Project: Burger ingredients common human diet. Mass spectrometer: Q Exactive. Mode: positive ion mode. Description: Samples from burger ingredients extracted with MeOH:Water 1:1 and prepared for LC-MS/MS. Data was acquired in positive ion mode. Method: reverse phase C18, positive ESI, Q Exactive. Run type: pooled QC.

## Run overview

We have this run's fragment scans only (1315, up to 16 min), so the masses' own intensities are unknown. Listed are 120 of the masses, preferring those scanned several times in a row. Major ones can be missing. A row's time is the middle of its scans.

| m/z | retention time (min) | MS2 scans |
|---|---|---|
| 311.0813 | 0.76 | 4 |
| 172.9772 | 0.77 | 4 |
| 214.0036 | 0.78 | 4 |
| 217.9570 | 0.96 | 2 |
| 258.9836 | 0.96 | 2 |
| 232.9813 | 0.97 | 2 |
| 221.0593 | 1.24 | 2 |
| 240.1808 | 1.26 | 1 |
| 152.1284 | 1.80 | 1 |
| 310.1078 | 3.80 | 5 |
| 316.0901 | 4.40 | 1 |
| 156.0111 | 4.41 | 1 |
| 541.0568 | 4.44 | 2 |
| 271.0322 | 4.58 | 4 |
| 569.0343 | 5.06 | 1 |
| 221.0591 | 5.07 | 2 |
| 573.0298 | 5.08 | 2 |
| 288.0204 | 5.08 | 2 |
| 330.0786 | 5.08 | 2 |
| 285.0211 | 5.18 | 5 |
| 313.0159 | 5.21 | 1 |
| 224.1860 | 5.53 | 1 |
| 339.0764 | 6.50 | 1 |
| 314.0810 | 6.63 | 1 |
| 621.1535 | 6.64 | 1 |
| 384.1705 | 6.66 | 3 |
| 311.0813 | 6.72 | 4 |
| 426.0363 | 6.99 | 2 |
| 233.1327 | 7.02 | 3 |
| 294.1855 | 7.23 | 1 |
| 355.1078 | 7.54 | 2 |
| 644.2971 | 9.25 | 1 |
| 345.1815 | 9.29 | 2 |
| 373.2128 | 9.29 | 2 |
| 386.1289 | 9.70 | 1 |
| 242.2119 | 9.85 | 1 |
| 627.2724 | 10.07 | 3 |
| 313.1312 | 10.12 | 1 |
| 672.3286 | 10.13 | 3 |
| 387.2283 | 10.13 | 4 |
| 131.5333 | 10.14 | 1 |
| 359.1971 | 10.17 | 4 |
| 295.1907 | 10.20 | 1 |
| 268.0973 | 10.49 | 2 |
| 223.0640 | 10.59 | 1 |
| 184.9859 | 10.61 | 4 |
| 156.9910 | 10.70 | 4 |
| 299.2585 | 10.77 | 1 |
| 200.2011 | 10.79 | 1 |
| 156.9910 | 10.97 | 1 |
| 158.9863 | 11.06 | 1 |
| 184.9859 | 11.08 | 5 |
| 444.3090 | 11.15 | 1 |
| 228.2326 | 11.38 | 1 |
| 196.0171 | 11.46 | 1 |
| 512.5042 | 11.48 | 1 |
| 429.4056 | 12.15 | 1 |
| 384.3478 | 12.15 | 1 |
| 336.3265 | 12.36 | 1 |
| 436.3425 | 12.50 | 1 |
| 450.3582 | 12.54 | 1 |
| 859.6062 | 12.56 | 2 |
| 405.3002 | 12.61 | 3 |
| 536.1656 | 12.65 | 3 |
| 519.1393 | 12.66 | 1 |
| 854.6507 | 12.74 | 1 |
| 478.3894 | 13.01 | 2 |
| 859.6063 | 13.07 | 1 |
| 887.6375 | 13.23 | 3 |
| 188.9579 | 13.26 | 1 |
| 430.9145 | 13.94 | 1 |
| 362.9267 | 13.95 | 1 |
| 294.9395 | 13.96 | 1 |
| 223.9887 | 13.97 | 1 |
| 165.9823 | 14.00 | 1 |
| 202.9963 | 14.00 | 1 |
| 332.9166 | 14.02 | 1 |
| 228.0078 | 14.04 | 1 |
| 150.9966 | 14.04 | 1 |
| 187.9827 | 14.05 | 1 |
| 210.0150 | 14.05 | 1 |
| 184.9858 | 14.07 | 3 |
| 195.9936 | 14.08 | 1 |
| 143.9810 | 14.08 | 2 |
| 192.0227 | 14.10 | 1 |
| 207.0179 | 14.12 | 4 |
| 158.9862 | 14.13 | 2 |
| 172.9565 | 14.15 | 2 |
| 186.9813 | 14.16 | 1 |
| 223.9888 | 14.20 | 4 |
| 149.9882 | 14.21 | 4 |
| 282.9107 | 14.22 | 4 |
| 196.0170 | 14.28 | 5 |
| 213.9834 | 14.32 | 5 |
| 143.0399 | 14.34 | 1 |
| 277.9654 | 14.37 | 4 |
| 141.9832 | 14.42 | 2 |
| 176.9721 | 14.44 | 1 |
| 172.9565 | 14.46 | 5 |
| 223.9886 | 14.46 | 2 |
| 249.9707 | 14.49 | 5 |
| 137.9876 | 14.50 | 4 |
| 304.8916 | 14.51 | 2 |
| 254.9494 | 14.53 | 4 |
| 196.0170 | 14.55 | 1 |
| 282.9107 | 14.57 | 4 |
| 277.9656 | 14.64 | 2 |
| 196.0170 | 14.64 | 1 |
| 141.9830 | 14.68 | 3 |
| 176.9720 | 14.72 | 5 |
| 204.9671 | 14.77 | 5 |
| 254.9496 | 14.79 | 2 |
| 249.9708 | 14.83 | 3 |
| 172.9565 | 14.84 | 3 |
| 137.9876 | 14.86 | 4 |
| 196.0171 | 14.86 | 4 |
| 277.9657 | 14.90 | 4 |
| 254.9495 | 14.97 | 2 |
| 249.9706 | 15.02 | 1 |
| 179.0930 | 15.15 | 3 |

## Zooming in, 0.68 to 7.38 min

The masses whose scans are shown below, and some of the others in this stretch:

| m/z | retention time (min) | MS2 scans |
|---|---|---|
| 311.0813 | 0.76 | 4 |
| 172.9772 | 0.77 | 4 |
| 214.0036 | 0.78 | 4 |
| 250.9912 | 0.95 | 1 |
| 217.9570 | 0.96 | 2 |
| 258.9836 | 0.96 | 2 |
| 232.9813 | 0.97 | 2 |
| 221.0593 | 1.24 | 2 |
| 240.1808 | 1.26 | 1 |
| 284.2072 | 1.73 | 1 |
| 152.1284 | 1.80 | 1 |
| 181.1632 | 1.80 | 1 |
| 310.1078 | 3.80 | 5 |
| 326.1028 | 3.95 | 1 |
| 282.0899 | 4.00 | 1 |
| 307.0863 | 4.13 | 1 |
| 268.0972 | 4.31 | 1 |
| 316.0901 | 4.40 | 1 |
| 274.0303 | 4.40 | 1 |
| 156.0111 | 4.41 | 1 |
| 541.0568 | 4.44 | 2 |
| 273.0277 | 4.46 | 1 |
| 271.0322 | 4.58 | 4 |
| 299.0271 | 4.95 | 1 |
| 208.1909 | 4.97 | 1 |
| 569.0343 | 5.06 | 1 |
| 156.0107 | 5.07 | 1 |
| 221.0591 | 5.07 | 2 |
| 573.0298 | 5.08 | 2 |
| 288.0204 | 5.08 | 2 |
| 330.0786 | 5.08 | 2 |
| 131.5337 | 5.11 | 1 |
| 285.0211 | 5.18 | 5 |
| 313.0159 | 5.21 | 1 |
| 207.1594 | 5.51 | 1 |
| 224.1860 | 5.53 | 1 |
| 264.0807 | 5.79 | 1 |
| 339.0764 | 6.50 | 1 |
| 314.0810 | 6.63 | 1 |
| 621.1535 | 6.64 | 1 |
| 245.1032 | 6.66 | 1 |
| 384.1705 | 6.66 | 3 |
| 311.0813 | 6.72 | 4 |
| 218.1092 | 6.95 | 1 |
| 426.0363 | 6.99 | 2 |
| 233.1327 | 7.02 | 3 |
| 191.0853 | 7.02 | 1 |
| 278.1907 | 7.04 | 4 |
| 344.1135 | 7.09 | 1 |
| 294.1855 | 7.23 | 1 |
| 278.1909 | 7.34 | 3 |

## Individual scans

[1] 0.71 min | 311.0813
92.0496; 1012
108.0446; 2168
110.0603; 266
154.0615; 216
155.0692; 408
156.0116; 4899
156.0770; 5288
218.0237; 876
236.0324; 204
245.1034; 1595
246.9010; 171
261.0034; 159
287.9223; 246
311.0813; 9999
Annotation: [M+H]+, C12H14N4O4S, COc1cc(NS(=O)(=O)c2ccc(N)cc2)nc(OC)n1, Sulfadimethoxine [level 2]. Belongs to Benzenoids / Benzene and substituted derivatives.
Peak formulas, by exact mass: m/z 92.0496 C6H6N+; m/z 108.0446 C6H6NO+; m/z 110.0603 C6H8NO+; m/z 154.0615 C6H8N3O2+ loss of C6H7NO2S; m/z 156.0116 C6H6NO2S+ loss of C6H9N3O2; m/z 156.0770 C6H10N3O2+ loss of C6H5NO2S; m/z 218.0237 C6H8N3O4S+ loss of C6H7N; m/z 245.1034 C12H13N4O2+ loss of H2O2S; m/z 311.0813 C12H15N4O4S+ precursor

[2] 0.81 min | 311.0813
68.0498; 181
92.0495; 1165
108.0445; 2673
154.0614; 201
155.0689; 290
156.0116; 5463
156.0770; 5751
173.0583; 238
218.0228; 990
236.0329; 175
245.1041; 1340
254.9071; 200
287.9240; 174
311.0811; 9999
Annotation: C12H14N4O4S, seen as [M+H]+. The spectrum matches Sulfadimethoxine, COc1cc(NS(=O)(=O)c2ccc(N)cc2)nc(OC)n1 (MSI level 2). The spectrum does not separate it from Sulfadoxine (COc1ncnc(NS(=O)(=O)c2ccc(N)cc2)c1OC). Compound class: Benzenoids / Benzene and substituted derivatives.
Peak formulas, by exact mass: m/z 92.0495 C6H6N+; m/z 108.0445 C6H6NO+; m/z 154.0614 C6H8N3O2+ loss of C6H7NO2S; m/z 156.0116 C6H6NO2S+ loss of C6H9N3O2; m/z 156.0770 C6H10N3O2+ loss of C6H5NO2S; m/z 218.0228 C6H8N3O4S+ loss of C6H7N; m/z 245.1041 C12H13N4O2+ loss of H2O2S; m/z 311.0811 C12H15N4O4S+ precursor

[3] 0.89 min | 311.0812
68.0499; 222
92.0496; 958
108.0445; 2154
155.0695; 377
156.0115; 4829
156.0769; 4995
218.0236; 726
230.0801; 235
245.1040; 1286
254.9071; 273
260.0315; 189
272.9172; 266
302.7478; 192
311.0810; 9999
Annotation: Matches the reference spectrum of Sulfadimethoxine. Formula C12H14N4O4S, ion [M+H]+, structure COc1cc(NS(=O)(=O)c2ccc(N)cc2)nc(OC)n1. Ambiguous: Sulfadoxine (COc1ncnc(NS(=O)(=O)c2ccc(N)cc2)c1OC) fits too. Belongs to Benzenoids > Benzene and substituted derivatives.
Peak formulas, by exact mass: m/z 92.0496 C6H6N+; m/z 108.0445 C6H6NO+; m/z 156.0115 C6H6NO2S+ loss of C6H9N3O2; m/z 156.0769 C6H10N3O2+ loss of C6H5NO2S; m/z 218.0236 C6H8N3O4S+ loss of C6H7N; m/z 245.1040 C12H13N4O2+ loss of H2O2S; m/z 311.0810 C12H15N4O4S+ precursor

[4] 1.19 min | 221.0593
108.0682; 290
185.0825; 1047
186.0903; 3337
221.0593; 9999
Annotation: Ion C10H10ClN4+, likely [M+H]+ of C10H9ClN4; structure open. (p = 0.98).
Peak formulas, by exact mass: m/z 185.0825 C10H9N4+ loss of HCl; m/z 186.0903 C10H10N4+•; m/z 221.0593 C10H10ClN4+ precursor
Candidates for C10H9ClN4 [M+H]+, with the chance of each: 4-N-(6-chloropyridazin-3-yl)benzene-1,4-diamine, Nc1ccc(Nc2ccc(Cl)nn2)cc1, p=0.15; 4-N-(5-chloropyrimidin-2-yl)benzene-1,4-diamine, Nc1ccc(Nc2ncc(Cl)cn2)cc1, p=0.04; Nc1ccc(Nc2nccc(Cl)n2)cc1 (in silico), p=0.03; other, p=0.78

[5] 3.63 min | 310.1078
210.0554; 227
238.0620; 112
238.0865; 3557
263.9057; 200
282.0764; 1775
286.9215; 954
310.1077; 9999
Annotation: The ion is C18H16NO4+. (p = 0.98).
Peak formulas, by exact mass: m/z 210.0554 C13H8NO2+ loss of C5H8O2; m/z 238.0865 C15H12NO2+ loss of C3H4O2; m/z 282.0764 C16H12NO4+ loss of C2H4; m/z 310.1077 C18H16NO4+ precursor

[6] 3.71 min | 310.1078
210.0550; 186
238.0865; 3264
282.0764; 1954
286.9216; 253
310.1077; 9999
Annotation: The ion is C18H16NO4+. (p = 0.98).
Peak formulas, by exact mass: m/z 210.0550 C13H8NO2+ loss of C5H8O2; m/z 238.0865 C15H12NO2+ loss of C3H4O2; m/z 282.0764 C16H12NO4+ loss of C2H4; m/z 310.1077 C18H16NO4+ precursor
Candidates for C18H15NO4 [M+H]+, with the chance of each: ethyl 4-(1,3-dioxo-4H-isoquinolin-2-yl)benzoate, CCOC(=O)c1ccc(N2C(=O)Cc3ccccc3C2=O)cc1, p=0.08; ethyl 2-(4-hydroxyphenyl)-4-oxoquinoline-1-carboxylate, CCOC(=O)n1c(-c2ccc(O)cc2)cc(=O)c2ccccc21, p=0.03; ethyl N-(2-oxo-3-phenylchromen-7-yl)carbamate, CCOC(=O)Nc1ccc2cc(-c3ccccc3)c(=O)oc2c1, p=0.03; other, p=0.86

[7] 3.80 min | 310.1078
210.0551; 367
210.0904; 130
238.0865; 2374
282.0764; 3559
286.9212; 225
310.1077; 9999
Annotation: Ion formula probably C18H16NO4+. (p = 0.58).
Peak formulas, by exact mass: m/z 210.0551 C13H8NO2+ loss of C5H8O2; m/z 238.0865 C15H12NO2+ loss of C3H4O2; m/z 282.0764 C16H12NO4+ loss of C2H4; m/z 310.1077 C18H16NO4+ precursor

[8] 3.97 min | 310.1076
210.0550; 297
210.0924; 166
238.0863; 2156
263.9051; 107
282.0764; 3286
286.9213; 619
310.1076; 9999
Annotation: The ion is C18H16NO4+. (p = 0.98).
Peak formulas, by exact mass: m/z 210.0550 C13H8NO2+ loss of C5H8O2; m/z 210.0924 C14H12NO+ loss of C4H4O3; m/z 238.0863 C15H12NO2+ loss of C3H4O2; m/z 282.0764 C16H12NO4+ loss of C2H4; m/z 310.1076 C18H16NO4+ precursor
Candidates for C18H15NO4 [M+H]+, with the chance of each: ethyl 4-(1,3-dioxo-4H-isoquinolin-2-yl)benzoate, CCOC(=O)c1ccc(N2C(=O)Cc3ccccc3C2=O)cc1, p=0.08; ethyl 2-(4-hydroxyphenyl)-4-oxoquinoline-1-carboxylate, CCOC(=O)n1c(-c2ccc(O)cc2)cc(=O)c2ccccc21, p=0.03; ethyl N-(2-oxo-3-phenylchromen-7-yl)carbamate, CCOC(=O)Nc1ccc2cc(-c3ccccc3)c(=O)oc2c1, p=0.03; other, p=0.86

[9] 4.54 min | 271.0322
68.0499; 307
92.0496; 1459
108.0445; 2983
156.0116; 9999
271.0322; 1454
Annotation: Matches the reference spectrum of sulfamethizole. Formula C9H10N4O2S2, ion [M+H]+, structure Cc1nnc(NS(=O)(=O)c2ccc(N)cc2)s1. Isomers are not excluded. Compound class: Benzene and substituted derivatives.
Peak formulas, by exact mass: m/z 92.0496 C6H6N+ loss of C3H5N3O2S2; m/z 108.0445 C6H6NO+ loss of C3H5N3OS2; m/z 156.0116 C6H6NO2S+ loss of C3H5N3S; m/z 271.0322 C9H11N4O2S2+ precursor

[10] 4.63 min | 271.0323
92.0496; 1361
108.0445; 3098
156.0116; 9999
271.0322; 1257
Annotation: C9H10N4O2S2, seen as [M+H]+. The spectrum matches sulfamethizole, Cc1nnc(NS(=O)(=O)c2ccc(N)cc2)s1 (MSI level 2). Class: Benzenoids / Benzene and substituted derivatives.
Peak formulas, by exact mass: m/z 92.0496 C6H6N+ loss of C3H5N3O2S2; m/z 108.0445 C6H6NO+ loss of C3H5N3OS2; m/z 156.0116 C6H6NO2S+ loss of C3H5N3S; m/z 271.0322 C9H11N4O2S2+ precursor

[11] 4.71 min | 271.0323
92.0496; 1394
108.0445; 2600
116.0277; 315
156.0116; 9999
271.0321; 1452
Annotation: sulfamethizole, C9H10N4O2S2, [M+H]+, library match (level 2). SMILES Cc1nnc(NS(=O)(=O)c2ccc(N)cc2)s1. Belongs to Benzene and substituted derivatives.
Peak formulas, by exact mass: m/z 92.0496 C6H6N+ loss of C3H5N3O2S2; m/z 108.0445 C6H6NO+ loss of C3H5N3OS2; m/z 116.0277 C3H6N3S+ loss of C6H5NO2S; m/z 156.0116 C6H6NO2S+ loss of C3H5N3S; m/z 271.0321 C9H11N4O2S2+ precursor

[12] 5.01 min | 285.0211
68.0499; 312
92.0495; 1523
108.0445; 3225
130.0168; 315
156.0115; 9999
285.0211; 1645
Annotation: Level 2: Sulfachloropyridazine | C10H9ClN4O2S | [M+H]+ | Nc1ccc(S(=O)(=O)Nc2ccc(Cl)nn2)cc1. Compound class: Benzene and substituted derivatives.
Peak formulas, by exact mass: m/z 68.0499 C4H6N+; m/z 92.0495 C6H6N+ loss of C4H4ClN3O2S; m/z 108.0445 C6H6NO+ loss of C4H4ClN3OS; m/z 130.0168 C4H5ClN3+ loss of C6H5NO2S; m/z 156.0115 C6H6NO2S+ loss of C4H4ClN3; m/z 285.0211 C10H10ClN4O2S+ precursor

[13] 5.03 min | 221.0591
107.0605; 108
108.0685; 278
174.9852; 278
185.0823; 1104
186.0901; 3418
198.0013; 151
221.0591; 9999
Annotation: Ion C10H10ClN4+, likely [M+H]+ of C10H9ClN4; structure open. (p = 0.98).
Peak formulas, by exact mass: m/z 185.0823 C10H9N4+ loss of HCl; m/z 186.0901 C10H10N4+•; m/z 221.0591 C10H10ClN4+ precursor
Candidates for C10H9ClN4 [M+H]+, with the chance of each: 4-N-(6-chloropyridazin-3-yl)benzene-1,4-diamine, Nc1ccc(Nc2ccc(Cl)nn2)cc1, p=0.15; 4-N-(5-chloropyrimidin-2-yl)benzene-1,4-diamine, Nc1ccc(Nc2ncc(Cl)cn2)cc1, p=0.04; Nc1ccc(Nc2nccc(Cl)n2)cc1 (in silico), p=0.03; other, p=0.78

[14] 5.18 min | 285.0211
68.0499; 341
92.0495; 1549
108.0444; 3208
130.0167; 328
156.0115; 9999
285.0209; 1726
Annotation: C10H9ClN4O2S, seen as [M+H]+. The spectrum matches Sulfachloropyridazine, Nc1ccc(S(=O)(=O)Nc2ccc(Cl)nn2)cc1 (MSI level 2). Isomers are not excluded. Class: Benzenoids > Benzene and substituted derivatives.
Peak formulas, by exact mass: m/z 68.0499 C4H6N+; m/z 92.0495 C6H6N+ loss of C4H4ClN3O2S; m/z 108.0444 C6H6NO+ loss of C4H4ClN3OS; m/z 130.0167 C4H5ClN3+ loss of C6H5NO2S; m/z 156.0115 C6H6NO2S+ loss of C4H4ClN3; m/z 285.0209 C10H10ClN4O2S+ precursor

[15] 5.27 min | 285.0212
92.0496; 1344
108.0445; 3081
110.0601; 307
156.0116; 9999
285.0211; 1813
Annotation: Level 2: Sulfachloropyridazine | C10H9ClN4O2S | [M+H]+ | Nc1ccc(S(=O)(=O)Nc2ccc(Cl)nn2)cc1. (Benzenoids / Benzene and substituted derivatives).
Peak formulas, by exact mass: m/z 92.0496 C6H6N+ loss of C4H4ClN3O2S; m/z 108.0445 C6H6NO+ loss of C4H4ClN3OS; m/z 110.0601 C6H8NO+ loss of C4H2ClN3OS; m/z 156.0116 C6H6NO2S+ loss of C4H4ClN3; m/z 285.0211 C10H10ClN4O2S+ precursor

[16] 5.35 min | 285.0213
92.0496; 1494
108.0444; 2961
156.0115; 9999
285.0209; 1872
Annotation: Level 2: Sulfachloropyridazine | C10H9ClN4O2S | [M+H]+ | Nc1ccc(S(=O)(=O)Nc2ccc(Cl)nn2)cc1. Compound class: Benzenoids / Benzene and substituted derivatives.
Peak formulas, by exact mass: m/z 92.0496 C6H6N+ loss of C4H4ClN3O2S; m/z 108.0444 C6H6NO+ loss of C4H4ClN3OS; m/z 156.0115 C6H6NO2S+ loss of C4H4ClN3; m/z 285.0209 C10H10ClN4O2S+ precursor

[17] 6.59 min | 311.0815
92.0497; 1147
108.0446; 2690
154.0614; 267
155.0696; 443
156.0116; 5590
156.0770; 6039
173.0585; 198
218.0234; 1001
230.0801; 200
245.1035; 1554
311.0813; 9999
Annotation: Sulfadimethoxine, C12H14N4O4S, [M+H]+, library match (level 2). SMILES COc1cc(NS(=O)(=O)c2ccc(N)cc2)nc(OC)n1 The isomer Sulfadoxine (COc1ncnc(NS(=O)(=O)c2ccc(N)cc2)c1OC) fits about as well. Belongs to Benzenoids / Benzene and substituted derivatives.
Peak formulas, by exact mass: m/z 92.0497 C6H6N+; m/z 108.0446 C6H6NO+; m/z 154.0614 C6H8N3O2+ loss of C6H7NO2S; m/z 155.0696 C8H11O3+ loss of C4H4N4OS; m/z 156.0116 C6H6NO2S+ loss of C6H9N3O2; m/z 156.0770 C6H10N3O2+ loss of C6H5NO2S; m/z 218.0234 C6H8N3O4S+ loss of C6H7N; m/z 245.1035 C12H13N4O2+ loss of H2O2S; m/z 311.0813 C12H15N4O4S+ precursor

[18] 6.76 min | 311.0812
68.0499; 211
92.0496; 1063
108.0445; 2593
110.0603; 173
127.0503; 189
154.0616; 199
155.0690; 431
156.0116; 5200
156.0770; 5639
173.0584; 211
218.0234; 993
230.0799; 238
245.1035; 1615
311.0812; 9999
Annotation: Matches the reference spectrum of Sulfadimethoxine. Formula C12H14N4O4S, ion [M+H]+, structure c1cc(N)ccc1S(=O)(=O)Nc1cc(OC)nc(OC)n1. (Benzene and substituted derivatives).
Peak formulas, by exact mass: m/z 92.0496 C6H6N+; m/z 108.0445 C6H6NO+; m/z 110.0603 C6H8NO+; m/z 127.0503 C5H7N2O2+ loss of C7H8N2O2S; m/z 154.0616 C6H8N3O2+ loss of C6H7NO2S; m/z 156.0116 C6H6NO2S+ loss of C6H9N3O2; m/z 156.0770 C6H10N3O2+ loss of C6H5NO2S; m/z 218.0234 C6H8N3O4S+ loss of C6H7N; m/z 245.1035 C12H13N4O2+ loss of H2O2S; m/z 311.0812 C12H15N4O4S+ precursor

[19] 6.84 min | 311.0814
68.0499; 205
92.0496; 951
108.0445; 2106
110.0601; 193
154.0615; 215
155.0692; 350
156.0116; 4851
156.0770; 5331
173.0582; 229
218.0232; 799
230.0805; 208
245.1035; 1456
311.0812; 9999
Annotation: Sulfadimethoxine, C12H14N4O4S, [M+H]+, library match (level 2). SMILES c1(OC)cc(NS(=O)(=O)c2ccc(N)cc2)nc(OC)n1 Stereochemistry is not determined. (Benzenoids > Benzene and substituted derivatives).
Peak formulas, by exact mass: m/z 92.0496 C6H6N+; m/z 108.0445 C6H6NO+; m/z 110.0601 C6H8NO+; m/z 154.0615 C6H8N3O2+ loss of C6H7NO2S; m/z 156.0116 C6H6NO2S+ loss of C6H9N3O2; m/z 156.0770 C6H10N3O2+ loss of C6H5NO2S; m/z 218.0232 C6H8N3O4S+ loss of C6H7N; m/z 245.1035 C12H13N4O2+ loss of H2O2S; m/z 311.0812 C12H15N4O4S+ precursor

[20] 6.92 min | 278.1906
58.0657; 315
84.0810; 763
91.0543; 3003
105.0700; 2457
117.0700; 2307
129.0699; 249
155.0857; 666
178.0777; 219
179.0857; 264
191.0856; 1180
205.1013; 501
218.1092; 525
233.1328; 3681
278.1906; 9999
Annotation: Amitriptyline, C20H23N, [M+H]+, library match (level 2). SMILES CN(C)CCC=C1c2ccccc2CCc2ccccc21. (Benzenoids > Dibenzocycloheptenes).
Peak formulas, by exact mass: m/z 58.0657 C3H8N+ dimethyliminium; m/z 84.0810 C5H10N+ loss of C15H14; m/z 91.0543 C7H7+ benzyl/tropylium; m/z 105.0700 C8H9+ loss of C12H15N; m/z 117.0700 C9H9+ loss of C11H15N; m/z 129.0699 C10H9+ loss of C10H15N; m/z 155.0857 C12H11+ loss of C8H13N; m/z 179.0857 C14H11+ loss of C6H13N; m/z 191.0856 C15H11+ loss of C5H13N; m/z 205.1013 C16H13+ loss of C4H11N; m/z 218.1092 C17H14+•; m/z 233.1328 C18H17+ loss of C2H7N; m/z 278.1906 C20H24N+ precursor

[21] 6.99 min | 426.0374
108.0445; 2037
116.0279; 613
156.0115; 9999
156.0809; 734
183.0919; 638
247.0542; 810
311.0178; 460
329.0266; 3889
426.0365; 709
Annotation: Ion C15H16N5O4S3+, likely [M+H]+ of C15H15N5O4S3; structure open. (p = 1.00). Likely class: Benzene and substituted derivatives.
Peak formulas, by exact mass: m/z 108.0445 C6H6NO+; m/z 116.0279 C3H6N3S+; m/z 156.0115 C6H6NO2S+; m/z 156.0809 C11H10N+; m/z 247.0542 C12H11N2O2S+ loss of C3H5N3O2S2; m/z 426.0365 C15H16N5O4S3+ precursor
Candidates for C15H15N5O4S3 [M+H]+, with the chance of each: Cc1nnc(NS(=O)(=O)c2ccc(NS(=O)(=O)c3ccc(N)cc3)cc2)s1 (in silico), p=0.22; other, p=0.78

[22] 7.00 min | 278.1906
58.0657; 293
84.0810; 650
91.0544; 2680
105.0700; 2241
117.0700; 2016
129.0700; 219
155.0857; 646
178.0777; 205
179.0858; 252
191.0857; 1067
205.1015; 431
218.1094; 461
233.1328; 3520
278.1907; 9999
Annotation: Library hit: Amitriptyline; C20H23N; [M+H]+; CN(C)CCC=C1c2ccccc2CCc2ccccc21. (Dibenzocycloheptenes).
Peak formulas, by exact mass: m/z 58.0657 C3H8N+ dimethyliminium; m/z 84.0810 C5H10N+ loss of C15H14; m/z 91.0544 C7H7+ benzyl/tropylium; m/z 105.0700 C8H9+ loss of C12H15N; m/z 117.0700 C9H9+ loss of C11H15N; m/z 129.0700 C10H9+ loss of C10H15N; m/z 155.0857 C12H11+ loss of C8H13N; m/z 179.0858 C14H11+ loss of C6H13N; m/z 191.0857 C15H11+ loss of C5H13N; m/z 205.1015 C16H13+ loss of C4H11N; m/z 218.1094 C17H14+•; m/z 233.1328 C18H17+ loss of C2H7N; m/z 278.1907 C20H24N+ precursor

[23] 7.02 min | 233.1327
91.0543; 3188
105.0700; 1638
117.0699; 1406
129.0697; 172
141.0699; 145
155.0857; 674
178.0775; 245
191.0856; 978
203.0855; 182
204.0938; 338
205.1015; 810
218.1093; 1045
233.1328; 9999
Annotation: The ion is C18H17+. (p = 1.00).
Peak formulas, by exact mass: m/z 91.0543 C7H7+ loss of C11H10; m/z 105.0700 C8H9+ loss of C10H8; m/z 117.0699 C9H9+ loss of C9H8; m/z 129.0697 C10H9+ loss of C8H8; m/z 141.0699 C11H9+ loss of C7H8; m/z 155.0857 C12H11+ loss of C6H6; m/z 191.0856 C15H11+ loss of C3H6; m/z 203.0855 C16H11+ loss of C2H6; m/z 204.0938 C16H12+•; m/z 205.1015 C16H13+ loss of C2H4; m/z 218.1093 C17H14+•; m/z 233.1328 C18H17+ precursor

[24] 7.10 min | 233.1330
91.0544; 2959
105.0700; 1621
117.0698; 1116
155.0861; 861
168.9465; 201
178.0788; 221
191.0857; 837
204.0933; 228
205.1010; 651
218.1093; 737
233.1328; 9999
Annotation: The ion is C18H17+. (p = 1.00).
Peak formulas, by exact mass: m/z 91.0544 C7H7+ loss of C11H10; m/z 105.0700 C8H9+ loss of C10H8; m/z 117.0698 C9H9+ loss of C9H8; m/z 155.0861 C12H11+ loss of C6H6; m/z 191.0857 C15H11+ loss of C3H6; m/z 205.1010 C16H13+ loss of C2H4; m/z 218.1093 C17H14+•; m/z 233.1328 C18H17+ precursor

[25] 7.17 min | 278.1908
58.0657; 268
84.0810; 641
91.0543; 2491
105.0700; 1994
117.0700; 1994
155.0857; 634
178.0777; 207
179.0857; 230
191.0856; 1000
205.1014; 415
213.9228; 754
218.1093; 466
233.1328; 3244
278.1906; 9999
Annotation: Putatively Amitriptyline (C20H23N, [M+H]+): c1ccc2c(c1)C(=CCCN(C)C)c1ccccc1CC2 Regioisomers cannot be ruled out by MS2. Class: Benzenoids / Dibenzocycloheptenes.
Peak formulas, by exact mass: m/z 58.0657 C3H8N+ dimethyliminium; m/z 84.0810 C5H10N+ loss of C15H14; m/z 91.0543 C7H7+ benzyl/tropylium; m/z 105.0700 C8H9+ loss of C12H15N; m/z 117.0700 C9H9+ loss of C11H15N; m/z 155.0857 C12H11+ loss of C8H13N; m/z 179.0857 C14H11+ loss of C6H13N; m/z 191.0856 C15H11+ loss of C5H13N; m/z 205.1014 C16H13+ loss of C4H11N; m/z 218.1093 C17H14+•; m/z 233.1328 C18H17+ loss of C2H7N; m/z 278.1906 C20H24N+ precursor

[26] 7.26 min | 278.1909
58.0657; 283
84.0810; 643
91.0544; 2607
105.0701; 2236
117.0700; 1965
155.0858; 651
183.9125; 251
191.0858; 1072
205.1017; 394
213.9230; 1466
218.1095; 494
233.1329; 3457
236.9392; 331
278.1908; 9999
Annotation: The ion is C20H24N+. (p = 1.00). Likely class: Dibenzocycloheptenes.
Peak formulas, by exact mass: m/z 58.0657 C3H8N+; m/z 84.0810 C5H10N+ loss of C15H14; m/z 91.0544 C7H7+ loss of C13H17N; m/z 105.0701 C8H9+ loss of C12H15N; m/z 117.0700 C9H9+ loss of C11H15N; m/z 155.0858 C12H11+ loss of C8H13N; m/z 191.0858 C15H11+ loss of C5H13N; m/z 205.1017 C16H13+ loss of C4H11N; m/z 218.1095 C17H14+•; m/z 233.1329 C18H17+ loss of C2H7N; m/z 278.1908 C20H24N+ precursor

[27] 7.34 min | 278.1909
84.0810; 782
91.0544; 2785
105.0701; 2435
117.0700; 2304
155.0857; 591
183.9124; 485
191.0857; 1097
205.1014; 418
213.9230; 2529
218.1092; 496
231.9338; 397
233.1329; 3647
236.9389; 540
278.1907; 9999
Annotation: The ion is C20H24N+. (p = 1.00). Likely class: Dibenzocycloheptenes.
Peak formulas, by exact mass: m/z 84.0810 C5H10N+ loss of C15H14; m/z 91.0544 C7H7+ loss of C13H17N; m/z 105.0701 C8H9+ loss of C12H15N; m/z 117.0700 C9H9+ loss of C11H15N; m/z 155.0857 C12H11+ loss of C8H13N; m/z 191.0857 C15H11+ loss of C5H13N; m/z 205.1014 C16H13+ loss of C4H11N; m/z 218.1092 C17H14+•; m/z 233.1329 C18H17+ loss of C2H7N; m/z 278.1907 C20H24N+ precursor

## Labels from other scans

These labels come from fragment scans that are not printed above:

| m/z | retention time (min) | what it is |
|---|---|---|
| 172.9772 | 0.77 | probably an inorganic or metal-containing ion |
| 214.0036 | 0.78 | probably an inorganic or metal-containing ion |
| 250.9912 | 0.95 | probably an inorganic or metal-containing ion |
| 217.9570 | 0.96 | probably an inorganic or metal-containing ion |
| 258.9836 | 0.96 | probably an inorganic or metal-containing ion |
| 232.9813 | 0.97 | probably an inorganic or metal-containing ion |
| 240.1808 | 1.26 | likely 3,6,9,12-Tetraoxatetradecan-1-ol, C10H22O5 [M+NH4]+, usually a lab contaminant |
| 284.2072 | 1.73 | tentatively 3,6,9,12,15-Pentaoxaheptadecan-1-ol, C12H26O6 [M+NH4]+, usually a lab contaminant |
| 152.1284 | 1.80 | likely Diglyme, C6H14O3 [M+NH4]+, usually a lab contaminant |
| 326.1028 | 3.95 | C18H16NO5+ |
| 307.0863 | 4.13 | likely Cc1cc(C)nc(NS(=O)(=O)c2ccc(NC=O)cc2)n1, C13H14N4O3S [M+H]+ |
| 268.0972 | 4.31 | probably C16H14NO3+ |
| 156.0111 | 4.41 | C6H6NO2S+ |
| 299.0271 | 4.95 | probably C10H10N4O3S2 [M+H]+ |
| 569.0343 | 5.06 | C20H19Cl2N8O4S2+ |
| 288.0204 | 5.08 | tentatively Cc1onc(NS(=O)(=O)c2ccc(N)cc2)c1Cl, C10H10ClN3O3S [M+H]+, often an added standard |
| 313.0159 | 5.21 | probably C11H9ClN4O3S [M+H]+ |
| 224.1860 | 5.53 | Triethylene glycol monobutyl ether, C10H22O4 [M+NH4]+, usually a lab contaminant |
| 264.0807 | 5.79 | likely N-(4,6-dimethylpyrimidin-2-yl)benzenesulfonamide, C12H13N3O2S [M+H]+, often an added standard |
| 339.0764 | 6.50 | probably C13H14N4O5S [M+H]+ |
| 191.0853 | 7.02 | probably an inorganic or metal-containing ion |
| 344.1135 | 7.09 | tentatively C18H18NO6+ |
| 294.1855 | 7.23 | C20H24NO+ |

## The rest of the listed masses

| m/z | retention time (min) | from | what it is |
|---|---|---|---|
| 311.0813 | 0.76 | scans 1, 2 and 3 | putatively Sulfadimethoxine, C12H14N4O4S [M+H]+, often an added standard |
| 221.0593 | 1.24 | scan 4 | probably C10H9ClN4 [M+H]+ |
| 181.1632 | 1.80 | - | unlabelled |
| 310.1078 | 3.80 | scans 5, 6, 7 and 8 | C18H16NO4+ |
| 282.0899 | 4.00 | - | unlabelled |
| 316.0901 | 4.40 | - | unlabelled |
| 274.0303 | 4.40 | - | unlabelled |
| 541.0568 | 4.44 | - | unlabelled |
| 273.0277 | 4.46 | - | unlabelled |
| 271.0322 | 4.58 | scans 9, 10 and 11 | putatively sulfamethizole, C9H10N4O2S2 [M+H]+, often an added standard |
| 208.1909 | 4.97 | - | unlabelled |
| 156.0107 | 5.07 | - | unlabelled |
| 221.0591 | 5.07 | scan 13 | probably C10H9ClN4 [M+H]+ |
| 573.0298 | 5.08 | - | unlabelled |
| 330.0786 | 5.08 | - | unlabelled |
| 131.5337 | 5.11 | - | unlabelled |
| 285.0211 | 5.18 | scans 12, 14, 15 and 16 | putatively Sulfachloropyridazine, C10H9ClN4O2S [M+H]+, often an added standard |
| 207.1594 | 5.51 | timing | probably [M+H]+ of the molecule that gives 224.1860 (Triethylene glycol monobutyl ether), usually a lab contaminant |
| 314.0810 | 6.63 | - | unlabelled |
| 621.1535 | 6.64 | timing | probably [2M+H]+ of the molecule that gives 311.0813 (putatively Sulfadimethoxine or an isomer), often an added standard |
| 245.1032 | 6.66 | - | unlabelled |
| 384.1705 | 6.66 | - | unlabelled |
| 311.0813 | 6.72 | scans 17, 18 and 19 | putatively Sulfadimethoxine or an isomer, C12H14N4O4S [M+H]+, often an added standard |
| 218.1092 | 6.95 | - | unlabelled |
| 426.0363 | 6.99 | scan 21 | probably C15H15N5O4S3 [M+H]+ |
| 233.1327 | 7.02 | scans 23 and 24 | C18H17+ |
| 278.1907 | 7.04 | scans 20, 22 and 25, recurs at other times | putatively Amitriptyline, C20H23N [M+H]+ (perhaps background, or a peak's tail) |
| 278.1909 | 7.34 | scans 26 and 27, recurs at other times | C20H24N+ (perhaps background, or a peak's tail) |

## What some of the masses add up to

- At 5.53 min, 2 masses probably come from one molecule, Triethylene glycol monobutyl ether (C10H22O4), usually a lab contaminant: 224.1860 [M+NH4]+ and 207.1594 [M+H]+.
- At 6.72 min, 2 masses probably come from one molecule, putatively Sulfadimethoxine or an isomer (C12H14N4O4S), often an added standard: 311.0813 [M+H]+ and 621.1535 [2M+H]+.